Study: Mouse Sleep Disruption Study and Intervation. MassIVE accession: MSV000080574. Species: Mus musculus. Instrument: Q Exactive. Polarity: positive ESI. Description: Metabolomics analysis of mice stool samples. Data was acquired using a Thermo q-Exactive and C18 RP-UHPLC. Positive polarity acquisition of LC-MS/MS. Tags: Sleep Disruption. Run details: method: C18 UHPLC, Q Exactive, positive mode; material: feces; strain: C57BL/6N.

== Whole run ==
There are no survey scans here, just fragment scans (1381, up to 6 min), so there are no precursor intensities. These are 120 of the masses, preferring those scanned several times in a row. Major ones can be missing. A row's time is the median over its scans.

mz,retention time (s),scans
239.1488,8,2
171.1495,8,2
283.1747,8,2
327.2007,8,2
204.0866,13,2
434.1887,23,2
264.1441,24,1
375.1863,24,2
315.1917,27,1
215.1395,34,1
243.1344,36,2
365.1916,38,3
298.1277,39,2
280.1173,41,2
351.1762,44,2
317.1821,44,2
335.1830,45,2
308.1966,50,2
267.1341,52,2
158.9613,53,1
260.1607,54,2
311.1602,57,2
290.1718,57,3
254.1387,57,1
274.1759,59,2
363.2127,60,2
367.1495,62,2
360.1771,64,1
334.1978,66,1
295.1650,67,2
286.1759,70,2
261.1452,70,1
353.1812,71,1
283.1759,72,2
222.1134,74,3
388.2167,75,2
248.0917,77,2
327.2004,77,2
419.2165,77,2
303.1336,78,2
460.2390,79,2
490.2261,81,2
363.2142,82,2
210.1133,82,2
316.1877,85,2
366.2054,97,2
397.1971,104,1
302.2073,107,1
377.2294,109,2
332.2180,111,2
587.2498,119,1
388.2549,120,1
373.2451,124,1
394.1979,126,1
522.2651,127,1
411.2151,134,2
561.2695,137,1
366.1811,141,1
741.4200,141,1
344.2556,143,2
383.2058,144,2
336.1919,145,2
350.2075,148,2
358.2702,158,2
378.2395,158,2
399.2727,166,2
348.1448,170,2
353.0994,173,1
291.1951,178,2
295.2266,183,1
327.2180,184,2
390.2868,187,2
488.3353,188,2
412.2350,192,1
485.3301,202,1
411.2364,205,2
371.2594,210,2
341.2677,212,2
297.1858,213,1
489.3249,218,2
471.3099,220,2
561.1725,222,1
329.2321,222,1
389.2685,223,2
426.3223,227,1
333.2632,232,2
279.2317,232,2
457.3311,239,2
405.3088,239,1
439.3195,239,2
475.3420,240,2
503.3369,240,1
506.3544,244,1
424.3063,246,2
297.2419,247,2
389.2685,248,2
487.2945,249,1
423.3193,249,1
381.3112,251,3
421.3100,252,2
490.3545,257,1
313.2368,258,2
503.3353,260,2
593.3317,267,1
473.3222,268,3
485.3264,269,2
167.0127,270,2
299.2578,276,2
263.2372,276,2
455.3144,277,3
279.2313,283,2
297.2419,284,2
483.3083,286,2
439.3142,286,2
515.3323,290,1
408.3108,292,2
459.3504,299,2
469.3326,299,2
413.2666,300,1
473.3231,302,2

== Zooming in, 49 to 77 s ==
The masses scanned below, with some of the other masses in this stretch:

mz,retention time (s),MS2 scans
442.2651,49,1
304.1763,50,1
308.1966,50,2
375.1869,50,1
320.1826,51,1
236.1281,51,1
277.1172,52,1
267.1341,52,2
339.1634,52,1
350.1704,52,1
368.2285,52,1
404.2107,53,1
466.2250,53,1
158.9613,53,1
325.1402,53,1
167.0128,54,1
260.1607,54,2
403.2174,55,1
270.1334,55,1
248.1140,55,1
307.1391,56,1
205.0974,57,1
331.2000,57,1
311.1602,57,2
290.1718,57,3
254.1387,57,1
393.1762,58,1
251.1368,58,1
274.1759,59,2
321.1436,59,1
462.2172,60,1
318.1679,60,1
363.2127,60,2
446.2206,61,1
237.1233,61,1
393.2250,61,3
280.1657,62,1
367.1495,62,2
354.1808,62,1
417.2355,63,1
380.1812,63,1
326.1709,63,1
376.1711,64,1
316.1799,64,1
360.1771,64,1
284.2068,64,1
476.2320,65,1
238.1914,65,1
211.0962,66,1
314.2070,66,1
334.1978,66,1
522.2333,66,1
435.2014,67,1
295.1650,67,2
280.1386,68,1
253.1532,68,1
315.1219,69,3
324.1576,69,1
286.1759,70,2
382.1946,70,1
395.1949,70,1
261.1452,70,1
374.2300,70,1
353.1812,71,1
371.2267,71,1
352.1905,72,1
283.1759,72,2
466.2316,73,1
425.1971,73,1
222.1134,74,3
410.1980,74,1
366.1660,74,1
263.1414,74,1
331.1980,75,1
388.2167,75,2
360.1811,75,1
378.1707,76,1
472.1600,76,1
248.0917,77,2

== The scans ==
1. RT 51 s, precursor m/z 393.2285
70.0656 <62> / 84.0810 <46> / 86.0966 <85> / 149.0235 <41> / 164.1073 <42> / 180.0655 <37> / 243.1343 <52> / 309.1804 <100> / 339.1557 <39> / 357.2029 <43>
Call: By mass alone: 86.0966 C5H12N+, 84.0810 C5H10N+, 70.0656 C4H8N+. Possible markers: 86.0966 (leucine or isoleucine immonium), 84.0810 (lysine or pipecolate immonium), 70.0656 (proline immonium).

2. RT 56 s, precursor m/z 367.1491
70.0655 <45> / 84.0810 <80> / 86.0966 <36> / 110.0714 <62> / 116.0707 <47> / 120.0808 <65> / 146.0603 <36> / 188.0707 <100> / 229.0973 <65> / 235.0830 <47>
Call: Tentatively 1-beta-D-Glucopyranosyl-L-tryptophan, NC(Cc1cn(C2OC(CO)C(O)C(O)C2O)c2ccccc12)C(=O)O or a related isomer (C17H22N2O7, [M+H]+). Confidence 0.69.
Candidates for C17H22N2O7 [M+H]+, with the chance of each: 0.20 1-beta-D-Glucopyranosyl-L-tryptophan, NC(Cc1cn(C2OC(CO)C(O)C(O)C2O)c2ccccc12)C(=O)O | 0.07 Tryptophan 2-C-mannoside, NC(Cc1c(C2OC(CO)C(O)C(O)C2O)[nH]c2ccccc12)C(=O)O | 0.73 not listed
Peaks: 70.0655 C4H8N+ | 84.0810 C5H10N+ | 86.0966 C5H12N+ | 116.0707 C5H10NO2+ | 146.0603 C9H8NO+ | 188.0707 C11H10NO2+ | 229.0973 C13H13N2O2+ | 235.0830 C9H15O7+

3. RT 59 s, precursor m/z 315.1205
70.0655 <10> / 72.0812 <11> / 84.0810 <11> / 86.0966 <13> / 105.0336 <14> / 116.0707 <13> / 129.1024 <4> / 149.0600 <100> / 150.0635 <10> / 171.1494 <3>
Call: By mass alone: 116.0707 C5H10NO2+, 86.0966 C5H12N+, 84.0810 C5H10N+, 72.0812 C4H10N+, 70.0655 C4H8N+.

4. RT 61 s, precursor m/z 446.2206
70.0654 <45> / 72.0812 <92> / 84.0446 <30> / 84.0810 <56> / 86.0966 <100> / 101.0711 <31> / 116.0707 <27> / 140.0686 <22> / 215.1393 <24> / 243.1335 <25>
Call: Likely formula C18H31N5O8 ([M+H]+, ion C18H32N5O8+). Confidence 0.89.
Peaks: 70.0654 C4H8N+ | 72.0812 C4H10N+ | 84.0446 C4H6NO+ | 84.0810 C5H10N+ | 86.0966 C5H12N+ | 101.0711 C4H9N2O+ | 116.0707 C5H10NO2+ | 140.0686 C5H8N4O+• | 215.1393 C10H19N2O3+ | 243.1335 C11H19N2O4+

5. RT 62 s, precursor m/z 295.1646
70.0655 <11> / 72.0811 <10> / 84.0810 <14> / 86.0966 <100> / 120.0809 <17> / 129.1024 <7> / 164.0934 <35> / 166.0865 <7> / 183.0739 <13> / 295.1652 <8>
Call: Likely formula C15H22N2O4 ([M+H]+, ion C15H23N2O4+). Confidence 0.99. Class: Carboxylic acids and derivatives.
Candidates for C15H22N2O4 [M+H]+, with the chance of each: 0.27 Ile-Tyr, CCC(C)C(N)C(=O)NC(Cc1ccc(O)cc1)C(=O)O | 0.11 H-Leu-Tyr-OH, CC(C)CC(N)C(=O)NC(Cc1ccc(O)cc1)C(=O)O | 0.62 not listed
Peaks: 70.0655 C4H8N+ | 72.0811 C4H10N+ | 84.0810 C5H10N+ | 86.0966 C5H12N+ | 166.0865 C9H12NO2+ | 295.1652 C15H23N2O4+ precursor

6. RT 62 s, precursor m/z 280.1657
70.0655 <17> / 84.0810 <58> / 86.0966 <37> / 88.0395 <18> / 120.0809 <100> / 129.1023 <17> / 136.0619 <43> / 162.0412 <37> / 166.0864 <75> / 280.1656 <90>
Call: By mass alone: 88.0395 C3H6NO2+, 86.0966 C5H12N+, 84.0810 C5H10N+, 70.0655 C4H8N+. Possible markers: 86.0966 (leucine or isoleucine immonium), 84.0810 (lysine or pipecolate immonium), 70.0655 (proline immonium). Candidate ion formulas, none certain: C14H22N3O3+ 0.20.

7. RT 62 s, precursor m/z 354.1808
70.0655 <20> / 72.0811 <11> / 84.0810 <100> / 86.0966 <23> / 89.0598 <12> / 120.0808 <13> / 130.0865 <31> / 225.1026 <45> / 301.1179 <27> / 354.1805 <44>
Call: Candidate ion formulas, none certain: C20H24N3O3+ 0.52. The first would be C20H23N3O3 as [M+H]+. If C20H24N3O3+: assigned ions: 225.1026 C14H13N2O+, 86.0966 C5H12N+, 84.0810 C5H10N+, 72.0811 C4H10N+, 70.0655 C4H8N+.

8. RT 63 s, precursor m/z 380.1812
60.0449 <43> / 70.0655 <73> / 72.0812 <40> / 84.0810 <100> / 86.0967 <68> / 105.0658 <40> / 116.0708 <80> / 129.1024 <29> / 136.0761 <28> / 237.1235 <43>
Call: Tentatively Thr-Tyr-Pro, CC(O)C(N)C(=O)NC(Cc1ccc(O)cc1)C(=O)N1CCCC1C(=O)O or a related isomer (C18H25N3O6, [M+H]+). Confidence 0.50.
Candidates for C18H25N3O6 [M+H]+, with the chance of each: 0.18 Thr-Tyr-Pro, CC(O)C(N)C(=O)NC(Cc1ccc(O)cc1)C(=O)N1CCCC1C(=O)O | 0.07 Tyr-Thr-Pro, CC(O)C(NC(=O)C(N)Cc1ccc(O)cc1)C(=O)N1CCCC1C(=O)O | 0.75 not listed
Peaks: 60.0449 C2H6NO+ | 70.0655 C4H8N+ | 72.0812 C4H10N+ | 84.0810 C5H10N+ | 86.0967 C5H12N+ | 105.0658 C3H9N2O2+ | 116.0708 C5H10NO2+ | 136.0761 C8H10NO+ | 237.1235 C12H17N2O3+

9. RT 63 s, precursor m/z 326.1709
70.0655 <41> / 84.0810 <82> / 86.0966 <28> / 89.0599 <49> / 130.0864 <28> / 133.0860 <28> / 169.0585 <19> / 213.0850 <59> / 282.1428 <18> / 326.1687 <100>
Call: Likely formula C13H25N3O5 ([M+Na]+, ion C13H25N3NaO5+). Confidence 0.72.
Peaks: 70.0655 C4H8N+ | 84.0810 C5H10N+ | 86.0966 C5H12N+ | 89.0599 C4H9O2+ | 133.0860 C6H13O3+ | 169.0585 C5H10N2NaO3+ | 213.0850 C7H14N2NaO4+ | 282.1428 C11H21N3NaO4+ | 326.1687 C13H25N3NaO5+ precursor

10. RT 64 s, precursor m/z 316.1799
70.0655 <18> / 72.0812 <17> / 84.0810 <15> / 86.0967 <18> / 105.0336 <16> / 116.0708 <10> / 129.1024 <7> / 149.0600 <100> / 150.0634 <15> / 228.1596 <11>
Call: By mass alone: 116.0708 C5H10NO2+, 86.0967 C5H12N+, 84.0810 C5H10N+, 72.0812 C4H10N+, 70.0655 C4H8N+. Possible markers: 86.0967 (leucine or isoleucine immonium), 84.0810 (lysine or pipecolate immonium), 70.0655 (proline immonium).

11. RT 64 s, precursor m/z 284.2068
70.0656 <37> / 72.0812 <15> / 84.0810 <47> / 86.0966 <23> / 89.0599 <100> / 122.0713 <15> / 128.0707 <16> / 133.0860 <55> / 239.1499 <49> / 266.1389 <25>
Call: The ion is C12H30NO6+. Confidence 0.95. Class: Organooxygen compounds. This scan alone may not settle the call.
Peaks: 89.0599 C4H9O2+ | 133.0860 C6H13O3+ | 239.1499 C10H23O6+

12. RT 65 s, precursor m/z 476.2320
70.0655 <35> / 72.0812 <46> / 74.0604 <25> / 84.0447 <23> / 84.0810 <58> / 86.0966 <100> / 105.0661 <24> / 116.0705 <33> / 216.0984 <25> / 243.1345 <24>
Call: Ion formula probably C18H38NO13+. This ion alone may not settle the call. Confidence 0.63.
Peaks: 70.0655 C4H8N+ | 72.0812 C4H10N+ | 74.0604 C3H8NO+ | 84.0447 C4H6NO+ | 84.0810 C5H10N+ | 86.0966 C5H12N+ | 116.0705 C5H10NO2+

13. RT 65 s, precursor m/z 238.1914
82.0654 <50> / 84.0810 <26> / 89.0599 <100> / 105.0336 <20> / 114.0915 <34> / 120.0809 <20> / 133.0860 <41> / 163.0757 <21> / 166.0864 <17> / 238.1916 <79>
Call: Ion formula probably C13H24N3O+. Possibly formed in the source.

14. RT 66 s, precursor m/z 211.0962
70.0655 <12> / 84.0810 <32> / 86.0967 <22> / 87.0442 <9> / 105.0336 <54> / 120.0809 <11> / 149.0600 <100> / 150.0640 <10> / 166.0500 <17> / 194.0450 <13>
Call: By mass alone: 87.0442 C4H7O2+, 70.0655 C4H8N+.

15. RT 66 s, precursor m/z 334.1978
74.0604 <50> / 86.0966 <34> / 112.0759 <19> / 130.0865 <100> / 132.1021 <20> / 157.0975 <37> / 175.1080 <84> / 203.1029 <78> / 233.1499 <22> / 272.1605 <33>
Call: Tentatively Thr-Thr-Leu, CC(C)CC(NC(=O)C(NC(=O)C(N)C(C)O)C(C)O)C(=O)O or a related isomer (C14H27N3O6, [M+H]+). Confidence 0.51. Class: Polypeptides.
Candidates for C14H27N3O6 [M+H]+, with the chance of each: 0.15 Thr-Thr-Leu, CC(C)CC(NC(=O)C(NC(=O)C(N)C(C)O)C(C)O)C(=O)O | 0.11 Thr-Thr-Ile, CCC(C)C(NC(=O)C(NC(=O)C(N)C(C)O)C(C)O)C(=O)O | 0.74 not listed
Peaks: 74.0604 C3H8NO+ | 86.0966 C5H12N+ | 112.0759 C6H10NO+ | 132.1021 C6H14NO2+ | 157.0975 C7H13N2O2+ | 175.1080 C7H15N2O3+ | 203.1029 C8H15N2O4+ | 233.1499 C10H21N2O4+ | 272.1605 C12H22N3O4+

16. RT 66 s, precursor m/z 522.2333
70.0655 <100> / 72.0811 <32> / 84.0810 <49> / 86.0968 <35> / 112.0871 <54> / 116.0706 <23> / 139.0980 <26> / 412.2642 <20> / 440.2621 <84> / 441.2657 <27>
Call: By mass alone: 116.0706 C5H10NO2+, 86.0968 C5H12N+, 84.0810 C5H10N+, 72.0811 C4H10N+, 70.0655 C4H8N+. Possible markers: 86.0968 (leucine or isoleucine immonium), 84.0810 (lysine or pipecolate immonium), 70.0655 (proline immonium).

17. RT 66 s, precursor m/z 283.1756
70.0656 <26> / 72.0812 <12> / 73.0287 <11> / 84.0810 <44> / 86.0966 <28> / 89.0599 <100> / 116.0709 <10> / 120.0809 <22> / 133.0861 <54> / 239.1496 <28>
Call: By mass alone: 116.0709 C5H10NO2+, 89.0599 C4H9O2+, 86.0966 C5H12N+, 84.0810 C5H10N+, 73.0287 C3H5O2+, 72.0812 C4H10N+, 70.0656 C4H8N+. Possible markers: 89.0599 (polyethylene glycol unit), 86.0966 (leucine or isoleucine immonium), 84.0810 (lysine or pipecolate immonium). Candidate ion formulas, none certain: C13H23N4O3+ 0.14.

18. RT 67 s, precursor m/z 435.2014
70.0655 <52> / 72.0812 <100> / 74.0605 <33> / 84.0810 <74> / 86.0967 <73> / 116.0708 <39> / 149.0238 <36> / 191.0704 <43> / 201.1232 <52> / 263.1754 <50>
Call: By mass alone: 116.0708 C5H10NO2+, 86.0967 C5H12N+, 84.0810 C5H10N+, 74.0605 C3H8NO+, 72.0812 C4H10N+, 70.0655 C4H8N+. Possible markers: 86.0967 (leucine or isoleucine immonium), 84.0810 (lysine or pipecolate immonium), 70.0655 (proline immonium).

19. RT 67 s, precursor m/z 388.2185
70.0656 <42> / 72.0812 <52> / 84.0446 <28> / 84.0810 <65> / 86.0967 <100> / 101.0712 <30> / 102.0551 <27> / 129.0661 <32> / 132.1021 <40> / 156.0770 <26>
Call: Tentatively Gln-Gln-Leu, CC(C)CC(NC(=O)C(CCC(N)=O)NC(=O)C(N)CCC(N)=O)C(=O)O or a related isomer (C16H29N5O6, [M+H]+). This scan alone may not settle the call. Confidence 0.50.
Candidates for C16H29N5O6 [M+H]+, with the chance of each: 0.35 Gln-Gln-Leu, CC(C)CC(NC(=O)C(CCC(N)=O)NC(=O)C(N)CCC(N)=O)C(=O)O | 0.08 Gln-Gln-Ile, CCC(C)C(NC(=O)C(CCC(N)=O)NC(=O)C(N)CCC(N)=O)C(=O)O | 0.57 not listed
Peaks: 70.0656 C4H8N+ | 72.0812 C4H10N+ | 84.0446 C4H6NO+ | 84.0810 C5H10N+ | 86.0967 C5H12N+ | 101.0712 C4H9N2O+ | 102.0551 C4H8NO2+ | 129.0661 C5H9N2O2+ | 132.1021 C6H14NO2+ | 156.0770 C6H10N3O2+

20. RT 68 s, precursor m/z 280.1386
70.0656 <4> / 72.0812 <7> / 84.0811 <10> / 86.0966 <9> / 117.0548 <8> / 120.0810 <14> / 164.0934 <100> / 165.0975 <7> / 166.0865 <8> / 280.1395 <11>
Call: Ion formula probably C12H18N5O3+. Confidence 0.61.
Candidates for C12H17N5O3 [M+H]+, with the chance of each: 0.08 CN(C)c1ncnc2c1ncn2C1CC(O)C(CO)O1 | 0.04 N6-Ethyl-deoxyadenosine, CCNc1ncnc2c1ncn2C1CC(O)C(CO)O1 | 0.88 not listed
Peaks: 70.0656 C4H8N+ | 72.0812 C4H10N+ | 84.0811 C5H10N+ | 86.0966 C5H12N+ | 117.0548 C5H9O3+ | 164.0934 C7H10N5+ | 166.0865 C9H12NO2+ | 280.1395 C12H18N5O3+ precursor

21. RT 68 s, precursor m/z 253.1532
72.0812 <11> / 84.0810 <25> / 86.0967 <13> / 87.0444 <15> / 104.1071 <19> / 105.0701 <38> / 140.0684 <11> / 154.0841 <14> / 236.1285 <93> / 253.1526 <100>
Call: Likely formula C11H22N2O3 ([M+Na]+, ion C11H22N2NaO3+). Confidence 0.93. Class: Carboxylic acids and derivatives.
Peaks: 72.0812 C4H10N+ | 84.0810 C5H10N+ | 86.0967 C5H12N+ | 87.0444 C4H7O2+ | 104.1071 C5H14NO+ | 105.0701 C8H9+ | 140.0684 C5H11NNaO2+ | 154.0841 C6H13NNaO2+ | 253.1526 C11H22N2NaO3+ precursor

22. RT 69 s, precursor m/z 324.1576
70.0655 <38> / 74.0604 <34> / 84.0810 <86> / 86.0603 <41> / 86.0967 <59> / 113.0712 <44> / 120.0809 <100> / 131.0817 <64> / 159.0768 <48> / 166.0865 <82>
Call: Likely Ala-Ser-Phe, CC(N)C(=O)NC(CO)C(=O)NC(Cc1ccccc1)C(=O)O or a close isomer (C15H21N3O5, [M+H]+). Confidence 0.72. Class: Polypeptides.
Peaks: 70.0655 C4H8N+ | 74.0604 C3H8NO+ | 84.0810 C5H10N+ | 86.0603 C4H8NO+ | 86.0967 C5H12N+ | 113.0712 C5H9N2O+ | 131.0817 C5H11N2O2+ | 159.0768 C6H11N2O3+ | 166.0865 C9H12NO2+

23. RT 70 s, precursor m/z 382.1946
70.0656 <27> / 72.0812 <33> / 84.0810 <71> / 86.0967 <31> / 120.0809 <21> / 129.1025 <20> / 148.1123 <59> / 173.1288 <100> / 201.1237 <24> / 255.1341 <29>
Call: Likely formula C18H27N3O6 ([M+H]+, ion C18H28N3O6+). Confidence 0.88.
Peaks: 70.0656 C4H8N+ | 72.0812 C4H10N+ | 84.0810 C5H10N+ | 86.0967 C5H12N+ | 148.1123 C10H14N+ | 173.1288 C8H17N2O2+ | 201.1237 C9H17N2O3+ | 255.1341 C12H19N2O4+

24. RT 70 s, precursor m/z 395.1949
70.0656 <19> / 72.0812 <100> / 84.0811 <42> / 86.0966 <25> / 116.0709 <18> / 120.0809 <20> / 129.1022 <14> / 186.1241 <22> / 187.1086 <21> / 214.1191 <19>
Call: Ion formula probably C18H27N4O6+. This scan alone may not settle the call. Confidence 0.54.
Candidates for C18H26N4O6 [M+H]+, with the chance of each: 0.24 Asn-Val-Tyr, CC(C)C(NC(=O)C(N)CC(N)=O)C(=O)NC(Cc1ccc(O)cc1)C(=O)O | 0.76 not listed
Peaks: 70.0656 C4H8N+ | 72.0812 C4H10N+ | 84.0811 C5H10N+ | 86.0966 C5H12N+ | 116.0709 C5H10NO2+ | 186.1241 C8H16N3O2+ | 187.1086 C8H15N2O3+ | 214.1191 C9H16N3O3+

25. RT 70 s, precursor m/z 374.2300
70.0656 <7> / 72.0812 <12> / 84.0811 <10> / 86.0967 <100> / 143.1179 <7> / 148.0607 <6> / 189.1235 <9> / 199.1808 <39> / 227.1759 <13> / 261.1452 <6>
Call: Likely formula C17H31N3O6 ([M+H]+, ion C17H32N3O6+). Confidence 1.00.
Candidates for C17H31N3O6 [M+H]+, with the chance of each: 0.11 Leu-Leu-Glu, CC(C)CC(N)C(=O)NC(CC(C)C)C(=O)NC(CCC(=O)O)C(=O)O | 0.06 Ile-Leu-Glu, CCC(C)C(N)C(=O)NC(CC(C)C)C(=O)NC(CCC(=O)O)C(=O)O | 0.04 Ile-Ile-Glu, CCC(C)C(N)C(=O)NC(C(=O)NC(CCC(=O)O)C(=O)O)C(C)CC | 0.79 not listed
Peaks: 70.0656 C4H8N+ | 72.0812 C4H10N+ | 84.0811 C5H10N+ | 86.0967 C5H12N+ | 143.1179 C7H15N2O+ | 148.0607 C5H10NO4+ | 189.1235 C8H17N2O3+ | 199.1808 C11H23N2O+ | 227.1759 C12H23N2O2+ | 261.1452 C11H21N2O5+

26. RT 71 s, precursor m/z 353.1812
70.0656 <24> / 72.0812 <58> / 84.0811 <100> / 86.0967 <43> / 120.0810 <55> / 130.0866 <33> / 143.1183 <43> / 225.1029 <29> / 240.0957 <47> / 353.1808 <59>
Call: Ion formula probably C14H26N4NaO5+. This ion alone may not settle the call. Confidence 0.56.
Peaks: 70.0656 C4H8N+ | 72.0812 C4H10N+ | 84.0811 C5H10N+ | 86.0967 C5H12N+ | 143.1183 C7H15N2O+ | 240.0957 C8H15N3NaO4+ | 353.1808 C14H26N4NaO5+ precursor

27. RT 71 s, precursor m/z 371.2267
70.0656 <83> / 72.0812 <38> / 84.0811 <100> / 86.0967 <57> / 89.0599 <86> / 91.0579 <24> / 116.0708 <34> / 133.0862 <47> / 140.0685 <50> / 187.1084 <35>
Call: By mass alone: 116.0708 C5H10NO2+, 89.0599 C4H9O2+, 86.0967 C5H12N+, 84.0811 C5H10N+, 72.0812 C4H10N+, 70.0656 C4H8N+. Possible markers: 89.0599 (polyethylene glycol unit), 86.0967 (leucine or isoleucine immonium), 84.0811 (lysine or pipecolate immonium).

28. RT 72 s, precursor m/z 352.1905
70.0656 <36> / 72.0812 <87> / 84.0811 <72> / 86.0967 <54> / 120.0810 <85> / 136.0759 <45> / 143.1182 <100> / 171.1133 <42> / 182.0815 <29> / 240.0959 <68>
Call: By mass alone: 86.0967 C5H12N+, 84.0811 C5H10N+, 72.0812 C4H10N+, 70.0656 C4H8N+. Possible markers: 86.0967 (leucine or isoleucine immonium), 84.0811 (lysine or pipecolate immonium), 70.0656 (proline immonium).

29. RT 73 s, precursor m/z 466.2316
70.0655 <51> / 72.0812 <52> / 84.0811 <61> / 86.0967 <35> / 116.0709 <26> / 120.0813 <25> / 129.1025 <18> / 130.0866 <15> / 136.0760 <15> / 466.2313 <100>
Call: Ion formula probably C21H32N5O7+. This scan alone may not settle the call. Confidence 0.67.
Peaks: 70.0655 C4H8N+ | 72.0812 C4H10N+ | 84.0811 C5H10N+ | 86.0967 C5H12N+ | 116.0709 C5H10NO2+ | 136.0760 C8H10NO+ | 466.2313 C21H32N5O7+ precursor

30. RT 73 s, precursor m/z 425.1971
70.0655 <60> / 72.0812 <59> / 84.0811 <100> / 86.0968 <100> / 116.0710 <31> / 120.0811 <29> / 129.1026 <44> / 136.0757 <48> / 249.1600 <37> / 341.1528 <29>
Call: By mass alone: 116.0710 C5H10NO2+, 86.0968 C5H12N+, 84.0811 C5H10N+, 72.0812 C4H10N+, 70.0655 C4H8N+. Possible markers: 86.0968 (leucine or isoleucine immonium), 84.0811 (lysine or pipecolate immonium), 70.0655 (proline immonium). Candidate ion formulas, none certain: C26H25N4O2+ 0.19.

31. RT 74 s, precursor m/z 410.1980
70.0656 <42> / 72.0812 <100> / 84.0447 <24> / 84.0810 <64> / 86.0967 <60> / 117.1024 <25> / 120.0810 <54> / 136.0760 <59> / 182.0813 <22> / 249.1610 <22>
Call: Comes out with scan 19, and the two masses fit one molecule, C16H29N5O6, as [M+H]+ there and [M+Na]+ here. Without that clue: By mass alone: 117.1024 C5H13N2O+, 86.0967 C5H12N+, 84.0810 C5H10N+, 84.0447 C4H6NO+, 72.0812 C4H10N+, 70.0656 C4H8N+. Possible markers: 86.0967 (leucine or isoleucine immonium), 84.0810 (lysine or pipecolate immonium), 84.0447 (glutamate or glutamine fragment).

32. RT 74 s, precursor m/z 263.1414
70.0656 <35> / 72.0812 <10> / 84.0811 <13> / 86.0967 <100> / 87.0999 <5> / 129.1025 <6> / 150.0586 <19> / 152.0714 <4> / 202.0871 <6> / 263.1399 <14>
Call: Likely Leu-met, CSCCC(NC(=O)C(N)CC(C)C)C(=O)O or a close isomer (C11H22N2O3S, [M+H]+). Confidence 0.74. Class: Carboxylic acids and derivatives.
Candidates for C11H22N2O3S [M+H]+, with the chance of each: 0.28 Leu-met, CSCCC(NC(=O)C(N)CC(C)C)C(=O)O | 0.06 H-Ile-Met-OH, CCC(C)C(N)C(=O)NC(CCSC)C(=O)O | 0.66 not listed
Peaks: 70.0656 C4H8N+ | 72.0812 C4H10N+ | 84.0811 C5H10N+ | 86.0967 C5H12N+ | 150.0586 C5H12NO2S+ | 152.0714 C8H10NO2+ | 263.1399 C11H23N2O3S+ precursor

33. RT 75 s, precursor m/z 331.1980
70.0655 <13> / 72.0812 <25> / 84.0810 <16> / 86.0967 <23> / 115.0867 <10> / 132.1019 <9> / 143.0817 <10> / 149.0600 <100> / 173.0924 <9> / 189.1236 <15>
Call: Likely formula C14H26N4O5 ([M+H]+, ion C14H27N4O5+). This scan alone may not settle the call. Confidence 0.90.
Peaks: 70.0655 C4H8N+ | 72.0812 C4H10N+ | 84.0810 C5H10N+ | 86.0967 C5H12N+ | 115.0867 C5H11N2O+ | 132.1019 C6H14NO2+ | 143.0817 C6H11N2O2+ | 149.0600 C9H9O2+ | 173.0924 C7H13N2O3+ | 189.1236 C8H17N2O3+

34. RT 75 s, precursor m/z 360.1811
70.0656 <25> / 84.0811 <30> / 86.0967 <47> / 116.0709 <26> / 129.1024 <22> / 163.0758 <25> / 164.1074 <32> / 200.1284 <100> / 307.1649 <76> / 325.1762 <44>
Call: Ion formula probably C20H26NO5+. This scan alone may not settle the call. Confidence 0.86.
Peaks: 163.0758 C10H11O2+ | 164.1074 C10H14NO+ | 200.1284 C10H18NO3+

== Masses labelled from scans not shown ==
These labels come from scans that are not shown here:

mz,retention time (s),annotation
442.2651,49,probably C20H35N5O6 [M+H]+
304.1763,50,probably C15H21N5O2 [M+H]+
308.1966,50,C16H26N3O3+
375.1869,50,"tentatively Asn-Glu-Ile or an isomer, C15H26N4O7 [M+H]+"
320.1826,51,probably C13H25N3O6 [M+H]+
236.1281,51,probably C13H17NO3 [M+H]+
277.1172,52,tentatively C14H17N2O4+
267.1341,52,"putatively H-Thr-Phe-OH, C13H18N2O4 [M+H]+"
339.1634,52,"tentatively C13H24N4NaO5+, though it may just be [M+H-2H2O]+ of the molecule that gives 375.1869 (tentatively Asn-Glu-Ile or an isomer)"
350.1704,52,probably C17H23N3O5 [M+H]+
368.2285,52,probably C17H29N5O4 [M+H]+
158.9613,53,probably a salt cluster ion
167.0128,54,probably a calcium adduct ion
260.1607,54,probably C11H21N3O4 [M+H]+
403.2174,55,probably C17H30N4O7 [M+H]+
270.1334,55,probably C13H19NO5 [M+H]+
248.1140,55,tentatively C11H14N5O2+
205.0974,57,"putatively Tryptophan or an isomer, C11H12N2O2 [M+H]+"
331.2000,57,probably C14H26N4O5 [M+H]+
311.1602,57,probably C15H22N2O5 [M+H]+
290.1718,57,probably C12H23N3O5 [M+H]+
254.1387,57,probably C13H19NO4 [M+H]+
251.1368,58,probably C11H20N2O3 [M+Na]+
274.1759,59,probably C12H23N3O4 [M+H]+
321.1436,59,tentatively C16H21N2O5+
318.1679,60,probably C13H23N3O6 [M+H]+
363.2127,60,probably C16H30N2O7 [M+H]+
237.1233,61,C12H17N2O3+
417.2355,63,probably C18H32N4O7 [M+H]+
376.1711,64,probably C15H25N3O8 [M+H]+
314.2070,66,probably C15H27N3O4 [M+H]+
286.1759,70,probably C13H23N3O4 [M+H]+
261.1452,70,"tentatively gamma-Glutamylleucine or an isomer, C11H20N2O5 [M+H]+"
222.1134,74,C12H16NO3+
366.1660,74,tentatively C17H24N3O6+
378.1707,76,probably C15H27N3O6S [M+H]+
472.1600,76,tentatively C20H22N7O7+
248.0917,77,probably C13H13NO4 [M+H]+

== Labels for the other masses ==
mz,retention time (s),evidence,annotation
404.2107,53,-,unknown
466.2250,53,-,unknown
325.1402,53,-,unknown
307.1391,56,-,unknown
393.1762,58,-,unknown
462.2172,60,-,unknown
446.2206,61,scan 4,probably C18H31N5O8 [M+H]+
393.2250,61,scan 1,unknown
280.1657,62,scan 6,unknown
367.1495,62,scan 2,"tentatively 1-beta-D-Glucopyranosyl-L-tryptophan or an isomer, C17H22N2O7 [M+H]+"
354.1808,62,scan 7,unknown
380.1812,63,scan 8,"tentatively Thr-Tyr-Pro or an isomer, C18H25N3O6 [M+H]+"
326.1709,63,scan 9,probably C13H25N3O5 [M+Na]+
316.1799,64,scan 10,unknown
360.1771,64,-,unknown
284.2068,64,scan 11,probably C12H30NO6+
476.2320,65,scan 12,tentatively C18H38NO13+
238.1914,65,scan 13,tentatively C13H24N3O+
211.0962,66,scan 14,unknown
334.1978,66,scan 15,"tentatively Thr-Thr-Leu or an isomer, C14H27N3O6 [M+H]+"
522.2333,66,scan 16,unknown
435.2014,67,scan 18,unknown
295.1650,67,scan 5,probably C15H22N2O4 [M+H]+
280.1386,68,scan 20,tentatively C12H18N5O3+
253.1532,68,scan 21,probably C11H22N2O3 [M+Na]+
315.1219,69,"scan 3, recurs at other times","unknown (perhaps background, or a peak's tail)"
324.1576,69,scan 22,"likely Ala-Ser-Phe or an isomer, C15H21N3O5 [M+H]+"
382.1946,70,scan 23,probably C18H27N3O6 [M+H]+
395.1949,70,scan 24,tentatively C18H27N4O6+
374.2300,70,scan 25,probably C17H31N3O6 [M+H]+
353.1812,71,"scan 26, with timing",probably [M+Na]+ of the molecule that gives 331.1980 (C14H26N4O5)
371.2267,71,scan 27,unknown
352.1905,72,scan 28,unknown
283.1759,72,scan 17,unknown
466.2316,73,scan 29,tentatively C21H32N5O7+
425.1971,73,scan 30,unknown
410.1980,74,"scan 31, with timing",probably [M+Na]+ of the molecule that gives 388.2167 (tentatively Gln-Gln-Leu or an isomer)
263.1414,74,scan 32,"likely Leu-met or an isomer, C11H22N2O3S [M+H]+"
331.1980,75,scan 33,probably C14H26N4O5 [M+H]+
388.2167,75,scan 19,"tentatively Gln-Gln-Leu or an isomer, C16H29N5O6 [M+H]+"
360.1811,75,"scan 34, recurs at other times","tentatively C20H26NO5+ (perhaps background, or a peak's tail)"

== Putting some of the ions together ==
- At 75 s, 2 masses probably come from one molecule, C14H26N4O5: 331.1980 [M+H]+ and 353.1812 [M+Na]+.
- At 75 s, 2 masses probably come from one molecule, tentatively Gln-Gln-Leu or an isomer (C16H29N5O6): 388.2167 [M+H]+ and 410.1980 [M+Na]+.